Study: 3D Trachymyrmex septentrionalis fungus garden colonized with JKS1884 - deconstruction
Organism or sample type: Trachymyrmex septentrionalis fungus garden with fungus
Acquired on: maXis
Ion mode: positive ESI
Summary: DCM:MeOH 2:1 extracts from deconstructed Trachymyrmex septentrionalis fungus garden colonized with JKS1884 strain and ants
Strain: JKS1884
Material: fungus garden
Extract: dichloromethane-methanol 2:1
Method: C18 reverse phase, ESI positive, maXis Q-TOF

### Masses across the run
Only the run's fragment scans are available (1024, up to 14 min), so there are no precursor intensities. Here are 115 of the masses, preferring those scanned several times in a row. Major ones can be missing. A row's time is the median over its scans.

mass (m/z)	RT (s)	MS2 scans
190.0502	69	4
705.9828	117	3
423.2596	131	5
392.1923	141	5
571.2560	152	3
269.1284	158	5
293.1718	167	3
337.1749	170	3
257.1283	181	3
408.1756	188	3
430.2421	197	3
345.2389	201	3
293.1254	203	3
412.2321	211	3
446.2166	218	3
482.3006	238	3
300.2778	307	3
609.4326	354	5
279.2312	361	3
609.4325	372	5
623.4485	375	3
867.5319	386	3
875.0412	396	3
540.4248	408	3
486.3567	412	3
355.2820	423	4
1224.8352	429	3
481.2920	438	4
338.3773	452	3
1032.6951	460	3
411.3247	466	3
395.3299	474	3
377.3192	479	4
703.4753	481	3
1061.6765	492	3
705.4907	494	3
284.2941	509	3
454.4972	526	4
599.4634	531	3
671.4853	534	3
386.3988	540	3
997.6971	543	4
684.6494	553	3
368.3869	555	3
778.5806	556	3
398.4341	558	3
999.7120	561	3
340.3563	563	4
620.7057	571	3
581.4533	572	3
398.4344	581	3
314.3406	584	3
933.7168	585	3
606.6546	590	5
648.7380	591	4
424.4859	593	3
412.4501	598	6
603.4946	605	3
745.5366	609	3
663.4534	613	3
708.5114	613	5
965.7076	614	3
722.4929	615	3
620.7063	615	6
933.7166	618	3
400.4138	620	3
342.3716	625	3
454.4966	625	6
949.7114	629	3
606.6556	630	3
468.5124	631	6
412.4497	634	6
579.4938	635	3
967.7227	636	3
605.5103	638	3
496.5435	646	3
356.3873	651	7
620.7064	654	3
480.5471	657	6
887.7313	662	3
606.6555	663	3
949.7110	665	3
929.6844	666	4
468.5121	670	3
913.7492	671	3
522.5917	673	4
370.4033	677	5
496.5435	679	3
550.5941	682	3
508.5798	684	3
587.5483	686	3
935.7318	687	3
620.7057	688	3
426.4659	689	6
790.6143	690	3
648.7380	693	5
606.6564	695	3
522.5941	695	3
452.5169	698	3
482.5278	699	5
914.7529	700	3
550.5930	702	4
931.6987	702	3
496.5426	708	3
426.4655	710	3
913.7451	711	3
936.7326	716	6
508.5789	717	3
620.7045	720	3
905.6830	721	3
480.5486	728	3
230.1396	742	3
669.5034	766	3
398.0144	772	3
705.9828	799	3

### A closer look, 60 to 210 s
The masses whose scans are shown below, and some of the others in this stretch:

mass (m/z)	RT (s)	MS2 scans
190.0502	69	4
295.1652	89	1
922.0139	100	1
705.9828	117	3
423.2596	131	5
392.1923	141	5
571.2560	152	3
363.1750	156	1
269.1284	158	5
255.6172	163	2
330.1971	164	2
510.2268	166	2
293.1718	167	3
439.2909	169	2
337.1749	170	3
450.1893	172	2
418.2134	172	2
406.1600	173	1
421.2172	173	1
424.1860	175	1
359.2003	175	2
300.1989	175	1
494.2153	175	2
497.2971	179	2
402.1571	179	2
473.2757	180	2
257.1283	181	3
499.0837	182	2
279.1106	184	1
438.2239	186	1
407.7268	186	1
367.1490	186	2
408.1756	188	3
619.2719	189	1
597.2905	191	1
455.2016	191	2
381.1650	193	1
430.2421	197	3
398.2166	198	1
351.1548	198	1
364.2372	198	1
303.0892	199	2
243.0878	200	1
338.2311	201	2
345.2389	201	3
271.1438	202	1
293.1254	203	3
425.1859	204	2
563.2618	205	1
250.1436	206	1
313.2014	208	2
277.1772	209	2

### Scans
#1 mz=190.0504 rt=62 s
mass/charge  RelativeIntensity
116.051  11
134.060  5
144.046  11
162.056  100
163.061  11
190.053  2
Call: Losses from the precursor: CO to 162.056, CH2O2 to 144.046, C2H2O3 to 116.051. Candidate ion formulas, none certain: C10H8NO3+ 0.59. The first would be C10H7NO3 as [M+H]+. If C10H8NO3+: assigned ions: 162.056 C9H8NO2+, 134.060 C8H8NO+. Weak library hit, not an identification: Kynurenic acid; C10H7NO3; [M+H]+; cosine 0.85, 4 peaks.

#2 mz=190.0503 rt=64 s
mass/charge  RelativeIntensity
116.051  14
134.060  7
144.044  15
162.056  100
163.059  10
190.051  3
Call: Likely Kynurenic acid, O=C(O)c1cc(=O)c2ccccc2[nH]1 (C10H7NO3, [M+H]+). (p = 0.80). Likely class: Quinolines and derivatives.
Chance of each structure for C10H7NO3 [M+H]+:
- 80% Kynurenic acid, O=C(O)c1cc(=O)c2ccccc2[nH]1
- 5% 8-hydroxy-2-quinolinecarboxylic acid, O=C(O)c1ccc2cccc(O)c2n1
- 15% other
Peak assignments:
- 190.051 precursor
- 162.056 C9H8NO2+ loss of CO
- 144.044 C9H6NO+ loss of CH2O2
- 134.060 C8H8NO+ loss of C2O2

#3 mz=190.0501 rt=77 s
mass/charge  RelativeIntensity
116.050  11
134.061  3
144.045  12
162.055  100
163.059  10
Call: Likely Kynurenic acid, O=C(O)c1cc(=O)c2ccccc2[nH]1 (C10H7NO3, [M+H]+). (p = 0.80). Likely class: Quinolines and derivatives.
Chance of each structure for C10H7NO3 [M+H]+:
- 80% Kynurenic acid, O=C(O)c1cc(=O)c2ccccc2[nH]1
- 5% 8-hydroxy-2-quinolinecarboxylic acid, O=C(O)c1ccc2cccc(O)c2n1
- 15% other
Peak assignments:
- 162.055 C9H8NO2+ loss of CO
- 144.045 C9H6NO+ loss of CH2O2
- 116.050 C8H6N+ loss of C2H2O3

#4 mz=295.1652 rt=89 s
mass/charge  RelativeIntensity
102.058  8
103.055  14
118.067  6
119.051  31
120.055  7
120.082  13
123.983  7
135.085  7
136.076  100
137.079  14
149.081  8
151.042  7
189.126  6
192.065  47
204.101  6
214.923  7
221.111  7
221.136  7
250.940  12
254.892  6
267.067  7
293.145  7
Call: Ion C15H23N2O4+, likely [M+H]+ of C15H22N2O4; structure open. (p = 0.95). Likely class: Carboxylic acids and derivatives.
Peak assignments:
- 192.065 C10H10NO3+
- 149.081 C6H13O4+
- 136.076 C8H10NO+
- 120.082 C8H10N+
- 103.055 C8H7+

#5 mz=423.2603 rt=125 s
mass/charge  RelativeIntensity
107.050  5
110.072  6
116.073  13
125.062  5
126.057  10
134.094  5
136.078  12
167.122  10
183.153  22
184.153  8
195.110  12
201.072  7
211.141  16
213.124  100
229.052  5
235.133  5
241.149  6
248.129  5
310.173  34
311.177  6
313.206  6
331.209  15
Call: Ion C21H35N4O5+, likely [M+H]+ of C21H34N4O5; structure open. (p = 0.93). Likely class: Polypeptides. This scan alone may not settle the call.
Chance of each structure for C21H34N4O5 [M+H]+:
- 11% CC(C)CC(N)C(=O)N1CCCC1C(=O)N1CCCC1C(=O)N1CCCC1C(=O)O (in silico)
- 8% CCC(C)C(N)C(=O)N1CCCC1C(=O)N1CCCC1C(=O)N1CCCC1C(=O)O (in silico)
- 81% other
Peak assignments:
- 248.129 C14H18NO3+
- 235.133 C14H19O3+
- 213.124 C10H17N2O3+
- 211.141 C6H19N4O4+
- 110.072 C5H8N3+
- 107.050 C7H7O+

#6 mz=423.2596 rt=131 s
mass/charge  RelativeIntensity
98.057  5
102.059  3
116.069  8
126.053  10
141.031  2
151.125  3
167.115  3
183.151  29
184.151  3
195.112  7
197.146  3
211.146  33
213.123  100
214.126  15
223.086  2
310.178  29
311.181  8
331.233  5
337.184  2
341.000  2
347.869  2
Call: Ion C21H35N4O5+, likely [M+H]+ of C21H34N4O5; structure open. (p = 0.93). Likely class: Polypeptides. This scan alone may not settle the call.
Chance of each structure for C21H34N4O5 [M+H]+:
- 9% CC(C)CC(N)C(=O)N1CCCC1C(=O)N1CCCC1C(=O)N1CCCC1C(=O)O (in silico)
- 8% CCC(C)C(N)C(=O)N1CCCC1C(=O)N1CCCC1C(=O)N1CCCC1C(=O)O (in silico)
- 83% other
Peak assignments:
- 331.233 C15H31N4O4+ loss of C6H4O
- 213.123 C10H17N2O3+
- 195.112 C10H15N2O2+
- 126.053 C4H6N4O+•

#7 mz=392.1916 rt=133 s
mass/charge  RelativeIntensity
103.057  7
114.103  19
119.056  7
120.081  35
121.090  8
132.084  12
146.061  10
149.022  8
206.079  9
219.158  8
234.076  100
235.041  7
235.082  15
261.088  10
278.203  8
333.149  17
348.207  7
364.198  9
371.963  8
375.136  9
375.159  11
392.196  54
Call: Ion C18H26N5O5+, likely [M+H]+ of C18H25N5O5; structure open. (p = 0.75). Likely class: Carboxylic acids and derivatives.
Chance of each structure for C18H25N5O5 [M+H]+:
- 48% Estatin A, N=C(N)NCCCCNC(=O)C(Cc1ccccc1)NC(=O)C1OC1C(=O)O
- 8% NCCCCN=C(N)NC(=O)C(Cc1ccccc1)NC(=O)C1OC1C(=O)O
- 44% other
Peak assignments:
- 392.196 precursor
- 364.198 C17H26N5O4+ loss of CO
- 261.088 C13H13N2O4+
- 234.076 C12H12NO4+
- 120.081 C8H10N+
- 114.103 C5H12N3+

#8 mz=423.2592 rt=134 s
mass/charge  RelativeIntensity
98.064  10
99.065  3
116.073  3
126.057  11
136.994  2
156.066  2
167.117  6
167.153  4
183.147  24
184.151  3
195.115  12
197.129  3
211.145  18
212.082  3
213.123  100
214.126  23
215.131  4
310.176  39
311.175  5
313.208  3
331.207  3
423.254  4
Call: Ion C21H35N4O5+, likely [M+H]+ of C21H34N4O5; structure open. (p = 0.93). Likely class: Polypeptides. This scan alone may not settle the call.
Chance of each structure for C21H34N4O5 [M+H]+:
- 11% CC(C)CC(N)C(=O)N1CCCC1C(=O)N1CCCC1C(=O)N1CCCC1C(=O)O (in silico)
- 8% CCC(C)C(N)C(=O)N1CCCC1C(=O)N1CCCC1C(=O)N1CCCC1C(=O)O (in silico)
- 81% other
Peak assignments:
- 311.175 C19H23N2O2+
- 310.176 C15H24N3O4+
- 213.123 C10H17N2O3+
- 211.145 C11H19N2O2+

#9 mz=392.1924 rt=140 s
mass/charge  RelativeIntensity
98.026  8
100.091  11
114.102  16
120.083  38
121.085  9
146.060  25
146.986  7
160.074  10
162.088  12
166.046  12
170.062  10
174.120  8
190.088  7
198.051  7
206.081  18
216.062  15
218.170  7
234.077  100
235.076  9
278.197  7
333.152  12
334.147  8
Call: Ion C18H26N5O5+, likely [M+H]+ of C18H25N5O5; structure open. (p = 0.75). Likely class: Carboxylic acids and derivatives.
Chance of each structure for C18H25N5O5 [M+H]+:
- 38% Estatin A, N=C(N)NCCCCNC(=O)C(Cc1ccccc1)NC(=O)C1OC1C(=O)O
- 14% NCCCCN=C(N)NC(=O)C(Cc1ccccc1)NC(=O)C1OC1C(=O)O
- 48% other
Peak assignments:
- 278.197 C14H24N5O+
- 234.077 C12H12NO4+
- 216.062 C7H10N3O5+
- 206.081 C11H12NO3+
- 198.051 C7H8N3O4+
- 166.046 C3H8N3O5+
- 162.088 C5H12N3O3+
- 160.074 C8H8N4+•
- 146.060 C9H8NO+
- 114.102 C5H12N3+

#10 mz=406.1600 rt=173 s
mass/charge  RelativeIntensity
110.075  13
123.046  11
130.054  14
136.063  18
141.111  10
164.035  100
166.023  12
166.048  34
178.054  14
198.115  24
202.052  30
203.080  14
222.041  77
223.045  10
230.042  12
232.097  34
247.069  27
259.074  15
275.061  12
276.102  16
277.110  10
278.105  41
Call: Best ion formula, uncertain: C19H24N3O7+. (p = 0.59).
Peak assignments:
- 278.105 C17H14N2O2+•
- 277.110 C18H15NO2+•
- 276.102 C18H14NO2+
- 259.074 C16H9N3O+•
- 247.069 C9H13NO7+•
- 232.097 C13H14NO3+
- 230.042 C7H8N3O6+
- 222.041 C10H8NO5+
- 198.115 C13H14N2+•
- 164.035 C8H6NO3+
- 136.063 C7H8N2O+•

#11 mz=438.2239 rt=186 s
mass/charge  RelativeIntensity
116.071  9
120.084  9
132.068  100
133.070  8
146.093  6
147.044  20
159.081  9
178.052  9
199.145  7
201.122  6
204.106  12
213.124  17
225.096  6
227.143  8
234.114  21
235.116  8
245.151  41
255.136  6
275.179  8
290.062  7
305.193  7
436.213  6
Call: Ion C21H32N3O7+, likely [M+H]+ of C21H31N3O7; structure open. This scan alone may not settle the call. (p = 0.82).
Peak assignments:
- 255.136 C12H19N2O4+
- 245.151 C11H21N2O4+
- 234.114 C16H14N2+•
- 227.143 C16H19O+
- 213.124 C10H17N2O3+
- 199.145 C10H19N2O2+
- 159.081 C11H11O+
- 147.044 C9H7O2+
- 146.093 C5H12N3O2+
- 132.068 C8H8N2+•
- 116.071 C5H10NO2+

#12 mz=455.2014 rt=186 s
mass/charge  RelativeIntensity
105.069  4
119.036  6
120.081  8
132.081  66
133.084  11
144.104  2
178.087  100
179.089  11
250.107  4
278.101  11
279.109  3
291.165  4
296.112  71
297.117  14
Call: Fragments with one fitting formula: 132.081 C9H10N+, 120.081 C8H10N+. No confident formula. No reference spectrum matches.

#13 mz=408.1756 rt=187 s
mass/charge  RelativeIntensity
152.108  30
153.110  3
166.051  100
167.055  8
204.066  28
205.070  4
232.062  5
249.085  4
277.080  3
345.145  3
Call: Best ion formula, uncertain: C19H26N3O7+. (p = 0.60).
Peak assignments:
- 232.062 C12H10NO4+
- 204.066 C11H10NO3+
- 166.051 C8H8NO3+
- 152.108 C9H14NO+

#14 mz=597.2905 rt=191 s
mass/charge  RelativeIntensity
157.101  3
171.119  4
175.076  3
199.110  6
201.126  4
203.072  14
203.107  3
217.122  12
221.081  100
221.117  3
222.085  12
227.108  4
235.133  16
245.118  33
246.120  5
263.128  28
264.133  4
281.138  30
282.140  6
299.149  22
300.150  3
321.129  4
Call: Best ion formula, uncertain: C30H45O12+. (p = 0.89).
Peak assignments:
- 299.149 C15H23O6+
- 281.138 C15H21O5+
- 263.128 C15H19O4+
- 245.118 C15H17O3+
- 235.133 C14H19O3+
- 221.081 C12H13O4+
- 217.122 C14H17O2+
- 203.072 C12H11O3+

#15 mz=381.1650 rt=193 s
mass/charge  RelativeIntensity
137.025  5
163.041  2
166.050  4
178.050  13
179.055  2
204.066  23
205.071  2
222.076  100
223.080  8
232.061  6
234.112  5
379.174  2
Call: Ion C18H25N2O7+, likely [M+H]+ of C18H24N2O7; structure open. (p = 0.80). Likely class: Carboxylic acids and derivatives.
Peak assignments:
- 234.112 C13H16NO3+
- 232.061 C12H10NO4+
- 222.076 C11H12NO4+
- 204.066 C11H10NO3+
- 178.050 C9H8NO3+
- 166.050 C8H8NO3+

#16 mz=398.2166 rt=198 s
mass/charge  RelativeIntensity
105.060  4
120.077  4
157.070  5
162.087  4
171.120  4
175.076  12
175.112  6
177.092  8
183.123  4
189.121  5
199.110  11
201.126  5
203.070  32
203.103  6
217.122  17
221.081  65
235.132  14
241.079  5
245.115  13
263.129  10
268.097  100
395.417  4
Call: Ion C20H32NO7+, likely [M+NH4]+ of C20H28O7; structure open.

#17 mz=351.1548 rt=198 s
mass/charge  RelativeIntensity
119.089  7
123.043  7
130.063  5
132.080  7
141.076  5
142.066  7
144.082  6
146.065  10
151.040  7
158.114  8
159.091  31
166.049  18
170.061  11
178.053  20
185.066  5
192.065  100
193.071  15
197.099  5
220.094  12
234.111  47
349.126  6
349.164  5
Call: Ion C17H23N2O6+, likely [M+H]+ of C17H22N2O6; structure open. This scan alone may not settle the call. (p = 0.77).
Peak assignments:
- 192.065 C10H10NO3+
- 170.061 C11H8NO+
- 151.040 C8H7O3+
- 144.082 C10H10N+
- 142.066 C10H8N+

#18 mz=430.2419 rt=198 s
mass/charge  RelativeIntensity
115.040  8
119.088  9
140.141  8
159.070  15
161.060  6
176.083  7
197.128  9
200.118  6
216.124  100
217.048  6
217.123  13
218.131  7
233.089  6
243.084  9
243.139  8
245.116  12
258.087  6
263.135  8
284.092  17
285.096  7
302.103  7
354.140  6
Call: Best ion formula, uncertain: C21H36NO8+. This scan alone may not settle the call. (p = 0.81).
Peak assignments:
- 217.123 C14H17O2+
- 216.124 C10H18NO4+
- 161.060 C10H9O2+
- 115.040 C5H7O3+

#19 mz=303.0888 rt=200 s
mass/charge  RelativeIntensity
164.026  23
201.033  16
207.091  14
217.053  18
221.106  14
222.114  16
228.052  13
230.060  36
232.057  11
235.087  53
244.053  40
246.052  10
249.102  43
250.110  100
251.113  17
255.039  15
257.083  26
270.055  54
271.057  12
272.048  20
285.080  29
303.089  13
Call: Formula C16H15ClN2O2 ([M+H]+), rings plus double bonds: 10. No structure assigned.
Peak assignments:
- 303.089 precursor
- 285.080 C16H14ClN2O+ loss of H2O
- 272.048 C15H11ClNO2+ loss of CH5N
- 270.055 C15H11ClN2O+•
- 257.083 C15H14ClN2+ loss of CH2O2
- 250.110 C16H14N2O+•
- 249.102 C16H13N2O+
- 244.053 C14H11ClNO+ loss of C2H5NO
- 235.087 C15H11N2O+
- 230.060 C13H11ClN2+•
- 222.114 C15H14N2+•
- 217.053 C12H10ClN2+ loss of C4H6O2
- 207.091 C14H11N2+ loss of C2H5ClO2
- 164.026 C9H7ClN+

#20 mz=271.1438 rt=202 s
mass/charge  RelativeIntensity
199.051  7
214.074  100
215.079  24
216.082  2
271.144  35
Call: Putatively Quinolactacin A (C16H18N2O2, [M+H]+): O=C1NC(C(C)CC)c2c1c(=O)c1ccccc1n2C Regioisomers cannot be ruled out by MS2. (Organoheterocyclic compounds / Quinolines and derivatives).
Peak assignments:
- 271.144 precursor
- 214.074 C12H10N2O2+•
- 199.051 C11H7N2O2+ loss of C5H12

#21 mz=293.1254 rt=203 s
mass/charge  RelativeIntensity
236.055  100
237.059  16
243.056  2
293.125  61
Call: Comes out with scan 20, and the two masses fit one molecule, C16H18N2O2, as [M+H]+ there and [M+Na]+ here. Likely Quinolactacin A, CCC(C)C1N=C(O)c2c1n(C)c1ccccc1c2=O (C16H18N2O2, [M+Na]+). (p = 0.74).
Chance of each structure for C16H18N2O2 [M+Na]+:
- 74% Quinolactacin A, CCC(C)C1N=C(O)c2c1n(C)c1ccccc1c2=O
- 4% Quinolactacin E, CC(C)CC1NC(=O)c2c1n(C)c1ccccc1c2=O
- 22% other
Peak assignments:
- 293.125 precursor
- 236.055 C12H9N2NaO2+•

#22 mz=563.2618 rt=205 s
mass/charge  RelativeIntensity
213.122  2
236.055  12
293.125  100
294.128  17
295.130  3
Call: Comes out with scan 20, and together they fit one molecule, C16H18N2O2, as [M+H]+ there and [2M+Na]+ here. The ion is then C32H36N4NaO4+.

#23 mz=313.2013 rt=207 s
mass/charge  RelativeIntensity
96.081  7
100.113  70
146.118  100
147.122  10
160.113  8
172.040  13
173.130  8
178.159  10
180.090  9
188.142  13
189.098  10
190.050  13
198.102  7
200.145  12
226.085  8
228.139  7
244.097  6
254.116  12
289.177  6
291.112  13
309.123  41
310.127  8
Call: Fragments with one fitting formula: 160.113 C11H14N+, 146.118 C7H16NO2+, 96.081 C6H10N+. No confident formula. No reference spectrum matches.

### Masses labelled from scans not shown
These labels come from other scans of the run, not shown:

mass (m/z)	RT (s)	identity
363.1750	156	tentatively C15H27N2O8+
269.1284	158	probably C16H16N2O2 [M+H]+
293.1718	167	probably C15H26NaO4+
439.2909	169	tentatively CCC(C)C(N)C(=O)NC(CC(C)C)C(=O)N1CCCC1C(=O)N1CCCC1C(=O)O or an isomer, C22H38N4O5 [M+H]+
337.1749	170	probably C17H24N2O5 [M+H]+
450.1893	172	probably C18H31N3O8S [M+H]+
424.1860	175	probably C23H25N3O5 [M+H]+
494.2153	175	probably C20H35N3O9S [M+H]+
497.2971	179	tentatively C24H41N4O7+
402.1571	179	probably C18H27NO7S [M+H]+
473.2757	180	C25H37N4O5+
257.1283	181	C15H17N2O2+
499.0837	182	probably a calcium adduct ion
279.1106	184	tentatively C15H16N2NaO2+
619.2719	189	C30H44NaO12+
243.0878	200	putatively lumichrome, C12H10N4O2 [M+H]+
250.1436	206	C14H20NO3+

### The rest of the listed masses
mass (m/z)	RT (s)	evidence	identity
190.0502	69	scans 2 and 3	likely Kynurenic acid, C10H7NO3 [M+H]+
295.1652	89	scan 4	probably C15H22N2O4 [M+H]+
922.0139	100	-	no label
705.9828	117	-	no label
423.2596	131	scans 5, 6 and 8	probably C21H34N4O5 [M+H]+
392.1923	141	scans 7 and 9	probably C18H25N5O5 [M+H]+
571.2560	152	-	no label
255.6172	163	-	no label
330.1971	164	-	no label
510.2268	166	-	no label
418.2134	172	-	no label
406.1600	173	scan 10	tentatively C19H24N3O7+
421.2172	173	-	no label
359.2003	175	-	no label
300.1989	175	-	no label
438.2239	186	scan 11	probably C21H31N3O7 [M+H]+
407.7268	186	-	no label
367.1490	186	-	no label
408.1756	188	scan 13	tentatively C19H26N3O7+
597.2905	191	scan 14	tentatively C30H45O12+
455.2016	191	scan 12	no label
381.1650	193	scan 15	probably C18H24N2O7 [M+H]+
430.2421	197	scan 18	tentatively C21H36NO8+
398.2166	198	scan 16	probably C20H28O7 [M+NH4]+
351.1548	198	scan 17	probably C17H22N2O6 [M+H]+
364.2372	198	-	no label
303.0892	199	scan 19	probably C16H15ClN2O2 [M+H]+
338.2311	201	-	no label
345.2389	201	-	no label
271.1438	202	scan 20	putatively Quinolactacin A, C16H18N2O2 [M+H]+
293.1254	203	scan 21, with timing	probably [M+Na]+ of the molecule that gives 271.1438 (putatively Quinolactacin A)
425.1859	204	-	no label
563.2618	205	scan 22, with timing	probably [2M+Na]+ of the molecule that gives 271.1438 (putatively Quinolactacin A)
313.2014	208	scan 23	no label
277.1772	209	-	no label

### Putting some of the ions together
- At 202 s, 3 masses probably come from one molecule, putatively Quinolactacin A (C16H18N2O2): 271.1438 [M+H]+, 293.1254 [M+Na]+ and 563.2618 [2M+Na]+.